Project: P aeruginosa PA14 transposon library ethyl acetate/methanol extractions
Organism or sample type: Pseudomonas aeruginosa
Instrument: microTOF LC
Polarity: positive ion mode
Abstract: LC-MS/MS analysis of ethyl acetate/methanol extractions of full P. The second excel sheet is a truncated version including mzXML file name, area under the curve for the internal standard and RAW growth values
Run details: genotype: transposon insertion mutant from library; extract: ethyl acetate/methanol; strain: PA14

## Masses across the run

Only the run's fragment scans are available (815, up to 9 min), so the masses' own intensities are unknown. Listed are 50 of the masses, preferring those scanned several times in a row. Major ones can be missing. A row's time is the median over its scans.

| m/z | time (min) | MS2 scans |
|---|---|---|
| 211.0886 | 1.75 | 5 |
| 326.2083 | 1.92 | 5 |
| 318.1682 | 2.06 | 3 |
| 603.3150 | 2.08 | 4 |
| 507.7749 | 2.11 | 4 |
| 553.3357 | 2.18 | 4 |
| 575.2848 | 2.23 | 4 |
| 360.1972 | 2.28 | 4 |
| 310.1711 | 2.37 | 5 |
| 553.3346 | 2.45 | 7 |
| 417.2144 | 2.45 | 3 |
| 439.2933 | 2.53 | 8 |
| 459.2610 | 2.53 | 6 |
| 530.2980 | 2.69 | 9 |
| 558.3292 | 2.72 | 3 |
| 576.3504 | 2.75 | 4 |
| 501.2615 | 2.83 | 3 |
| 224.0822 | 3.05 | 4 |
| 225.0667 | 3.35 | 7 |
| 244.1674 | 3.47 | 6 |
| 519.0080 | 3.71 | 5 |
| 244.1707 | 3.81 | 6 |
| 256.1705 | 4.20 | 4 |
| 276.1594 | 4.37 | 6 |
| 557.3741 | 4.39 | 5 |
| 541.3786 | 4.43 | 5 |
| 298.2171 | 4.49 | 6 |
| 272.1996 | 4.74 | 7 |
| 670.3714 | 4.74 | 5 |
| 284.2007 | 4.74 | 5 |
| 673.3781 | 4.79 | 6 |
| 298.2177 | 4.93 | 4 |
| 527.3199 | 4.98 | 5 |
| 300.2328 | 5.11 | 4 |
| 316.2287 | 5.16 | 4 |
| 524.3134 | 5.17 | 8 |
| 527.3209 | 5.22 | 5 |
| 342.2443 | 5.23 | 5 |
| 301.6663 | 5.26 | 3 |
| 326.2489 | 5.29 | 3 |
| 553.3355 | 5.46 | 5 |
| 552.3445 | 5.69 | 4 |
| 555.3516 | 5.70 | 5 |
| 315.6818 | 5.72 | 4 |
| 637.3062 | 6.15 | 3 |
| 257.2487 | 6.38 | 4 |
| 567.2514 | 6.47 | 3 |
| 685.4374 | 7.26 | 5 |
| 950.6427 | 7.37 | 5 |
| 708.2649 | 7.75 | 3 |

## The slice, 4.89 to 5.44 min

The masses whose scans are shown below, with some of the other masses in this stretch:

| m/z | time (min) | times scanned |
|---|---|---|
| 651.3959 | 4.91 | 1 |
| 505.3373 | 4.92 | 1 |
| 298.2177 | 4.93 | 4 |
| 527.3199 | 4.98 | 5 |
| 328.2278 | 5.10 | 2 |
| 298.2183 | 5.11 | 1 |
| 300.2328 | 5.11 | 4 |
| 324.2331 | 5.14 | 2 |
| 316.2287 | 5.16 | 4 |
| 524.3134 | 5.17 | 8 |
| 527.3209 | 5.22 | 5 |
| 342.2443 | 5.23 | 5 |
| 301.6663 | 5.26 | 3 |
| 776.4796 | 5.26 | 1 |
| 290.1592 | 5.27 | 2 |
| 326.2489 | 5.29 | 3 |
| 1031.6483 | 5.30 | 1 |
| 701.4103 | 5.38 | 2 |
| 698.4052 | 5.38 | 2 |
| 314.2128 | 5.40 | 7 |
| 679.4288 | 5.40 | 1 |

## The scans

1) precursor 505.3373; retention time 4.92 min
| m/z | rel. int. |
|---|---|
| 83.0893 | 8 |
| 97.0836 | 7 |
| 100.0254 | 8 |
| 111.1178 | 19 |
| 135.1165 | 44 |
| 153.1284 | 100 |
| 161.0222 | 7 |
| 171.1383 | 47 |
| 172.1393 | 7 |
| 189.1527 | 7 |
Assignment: Assigned product ions: 171.1383 C10H19O2+, 153.1284 C10H17O+. Likely Rha-C10-C10, CCCCCCCC(CC(=O)O)OC(=O)CC(CCCCCCC)OC1OC(C)C(O)C(O)C1O or a close isomer (C26H48O9, [M+H]+). Likely class: Fatty Acyls.

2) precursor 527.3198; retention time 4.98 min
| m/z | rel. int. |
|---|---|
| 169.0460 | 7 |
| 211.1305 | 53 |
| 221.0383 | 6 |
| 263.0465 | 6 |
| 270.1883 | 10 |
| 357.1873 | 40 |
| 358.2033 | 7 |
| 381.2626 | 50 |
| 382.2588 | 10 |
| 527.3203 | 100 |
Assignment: Comes out with scan 1, and the two masses fit one molecule, C26H48O9, as [M+H]+ there and [M+Na]+ here. [M+Na]+ of C26H48O9; a weak lead is Rha-C10-C10, CCCCCCCC(CC(=O)O)OC(=O)CC(CCCCCCC)OC1OC(C)C(O)C(O)C1O or something close to it.
Candidates for C26H48O9 [M+Na]+, with the chance of each: Rha-C10-C10, CCCCCCCC(CC(=O)O)OC(=O)CC(CCCCCCC)OC1OC(C)C(O)C(O)C1O 0.43; CCCCCCCCCCCC(CC(=O)O)OC(=O)CC(CCC)OC1OC(C)C(O)C(O)C1O 0.08; something else 0.49

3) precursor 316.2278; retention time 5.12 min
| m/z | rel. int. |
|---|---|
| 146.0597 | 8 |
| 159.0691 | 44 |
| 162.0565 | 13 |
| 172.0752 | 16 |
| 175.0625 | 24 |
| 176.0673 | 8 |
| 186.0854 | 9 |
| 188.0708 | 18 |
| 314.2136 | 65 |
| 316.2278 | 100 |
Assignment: Ion C20H30NO2+, likely [M+H]+ of C20H29NO2; structure open. Likely class: Quinolines and derivatives.
Candidates for C20H29NO2 [M+H]+, with the chance of each: 1-hydroxy-2-undecylquinolin-4-one, CCCCCCCCCCCc1cc(=O)c2ccccc2n1O 0.46; 3-hydroxy-2-undecyl-1H-quinolin-4-one, CCCCCCCCCCCc1[nH]c2ccccc2c(=O)c1O 0.06; 2-decyl-1-hydroxy-3-methylquinolin-4-one, CCCCCCCCCCc1c(C)c(=O)c2ccccc2n1O 0.04; something else 0.44

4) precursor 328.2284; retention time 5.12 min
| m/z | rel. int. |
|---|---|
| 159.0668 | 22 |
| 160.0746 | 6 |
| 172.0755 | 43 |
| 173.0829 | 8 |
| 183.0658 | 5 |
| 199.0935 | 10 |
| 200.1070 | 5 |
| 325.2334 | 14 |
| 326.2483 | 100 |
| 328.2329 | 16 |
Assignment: Ion C21H30NO2+, likely [M+H]+ of C21H29NO2; structure open.

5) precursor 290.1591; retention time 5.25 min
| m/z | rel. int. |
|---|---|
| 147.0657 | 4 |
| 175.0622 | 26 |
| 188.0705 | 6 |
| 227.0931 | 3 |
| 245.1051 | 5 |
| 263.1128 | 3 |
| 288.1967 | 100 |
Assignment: Likely calcium adduct ion: CaC13H29NOCl+.

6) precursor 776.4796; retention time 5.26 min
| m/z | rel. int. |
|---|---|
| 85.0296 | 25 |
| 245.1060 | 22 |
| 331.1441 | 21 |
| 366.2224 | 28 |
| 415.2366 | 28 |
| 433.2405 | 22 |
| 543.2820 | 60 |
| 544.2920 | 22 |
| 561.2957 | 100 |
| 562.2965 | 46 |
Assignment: Ion formula probably C39H70NO14+.

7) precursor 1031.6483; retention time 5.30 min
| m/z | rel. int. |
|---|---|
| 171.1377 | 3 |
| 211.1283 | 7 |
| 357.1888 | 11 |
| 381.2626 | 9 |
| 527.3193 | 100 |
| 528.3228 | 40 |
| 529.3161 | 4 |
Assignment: The ion is C52H96NaO18+. Some main peaks are unassigned, so the spectrum may be mixed.

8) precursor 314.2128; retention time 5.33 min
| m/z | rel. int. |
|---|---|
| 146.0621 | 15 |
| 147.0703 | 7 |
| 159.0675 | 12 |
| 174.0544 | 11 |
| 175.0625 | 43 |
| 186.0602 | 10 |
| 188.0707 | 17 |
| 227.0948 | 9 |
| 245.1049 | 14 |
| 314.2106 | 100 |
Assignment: Assigned ions: 188.0707 C11H10NO2+, 174.0544 C10H8NO2+. Ion C20H28NO2+, likely [M+H]+ of C20H27NO2; structure open.

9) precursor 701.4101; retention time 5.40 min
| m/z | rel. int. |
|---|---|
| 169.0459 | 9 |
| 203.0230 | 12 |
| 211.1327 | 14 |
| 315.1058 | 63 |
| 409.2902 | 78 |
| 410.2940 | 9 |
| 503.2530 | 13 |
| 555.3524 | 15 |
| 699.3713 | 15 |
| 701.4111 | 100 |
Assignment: Ion formula probably C34H62NaO13+. A better scan would help confirm this.

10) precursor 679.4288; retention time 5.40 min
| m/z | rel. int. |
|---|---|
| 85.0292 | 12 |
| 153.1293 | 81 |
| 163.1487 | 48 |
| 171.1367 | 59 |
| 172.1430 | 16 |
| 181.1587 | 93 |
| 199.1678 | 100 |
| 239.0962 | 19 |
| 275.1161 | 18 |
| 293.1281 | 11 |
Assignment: Fragment formulas: 199.1678 C12H23O2+, 181.1587 C12H21O+, 171.1367 C10H19O2+, 163.1487 C12H19+, 85.0292 C4H5O2+. [M+H]+ of C34H62O13; a weak lead is CCCCCCCCCC(CC(=O)OC(CCCCCCC)CC(=O)O)OC1OC(C)C(O)C(O)C1OC1OC(C)C(O)C(O)C1O or something close to it. Likely class: Fatty Acyls.
Candidates for C34H62O13 [M+H]+, with the chance of each: CCCCCCCCCC(CC(=O)OC(CCCCCCC)CC(=O)O)OC1OC(C)C(O)C(O)C1OC1OC(C)C(O)C(O)C1O 0.17; CCCCCCCCCC(CC(=O)O)OC(=O)CC(CCCCCCC)OC1OC(C)C(O)C(O)C1OC1OC(C)C(O)C(O)C1O 0.14; something else 0.69

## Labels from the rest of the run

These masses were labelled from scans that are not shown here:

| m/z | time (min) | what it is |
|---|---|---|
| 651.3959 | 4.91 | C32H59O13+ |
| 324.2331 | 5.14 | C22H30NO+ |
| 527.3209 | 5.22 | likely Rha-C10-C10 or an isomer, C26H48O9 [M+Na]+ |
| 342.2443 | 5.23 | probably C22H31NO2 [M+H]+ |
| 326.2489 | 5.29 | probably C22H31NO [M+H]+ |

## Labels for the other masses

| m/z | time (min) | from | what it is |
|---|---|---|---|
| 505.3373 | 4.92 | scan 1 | likely Rha-C10-C10 or an isomer, C26H48O9 [M+H]+ |
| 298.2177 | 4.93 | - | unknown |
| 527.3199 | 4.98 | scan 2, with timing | probably [M+Na]+ of the molecule that gives 505.3373 (likely Rha-C10-C10 or an isomer) |
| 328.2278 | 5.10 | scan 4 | probably C21H29NO2 [M+H]+ |
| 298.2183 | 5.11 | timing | probably [M+H-H2O]+ of the molecule that gives 316.2287 (C20H29NO2) |
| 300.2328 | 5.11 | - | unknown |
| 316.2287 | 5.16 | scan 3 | probably C20H29NO2 [M+H]+ |
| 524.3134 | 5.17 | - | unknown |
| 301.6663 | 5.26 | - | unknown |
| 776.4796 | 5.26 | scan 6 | tentatively C39H70NO14+ |
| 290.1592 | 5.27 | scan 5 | probably a calcium adduct ion |
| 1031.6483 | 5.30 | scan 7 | probably C52H96NaO18+ (the spectrum may be mixed) |
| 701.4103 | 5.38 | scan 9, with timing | probably [M+Na]+ of the molecule that gives 679.4288 (C34H62O13) |
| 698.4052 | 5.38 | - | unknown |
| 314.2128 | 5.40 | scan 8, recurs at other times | probably C20H27NO2 [M+H]+ (perhaps background, or a peak's tail) |
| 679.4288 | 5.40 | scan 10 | tentatively CCCCCCCCCC(CC(=O)OC(CCCCCCC)CC(=O)O)OC1OC(C)C(O)C(O)C1OC1OC(C)C(O)C(O)C1O or an isomer, C34H62O13 [M+H]+ |

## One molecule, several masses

- At 4.92 min, 2 masses probably come from one molecule, likely Rha-C10-C10 or an isomer (C26H48O9): 505.3373 [M+H]+ and 527.3199 [M+Na]+.
- At 5.16 min, 2 masses probably come from one molecule, C20H29NO2: 316.2287 [M+H]+ and 298.2183 [M+H-H2O]+.
- At 5.40 min, 2 masses probably come from one molecule, tentatively CCCCCCCCCC(CC(=O)OC(CCCCCCC)CC(=O)O)OC1OC(C)C(O)C(O)C1OC1OC(C)C(O)C(O)C1O or an isomer (C34H62O13): 679.4288 [M+H]+ and 701.4103 [M+Na]+.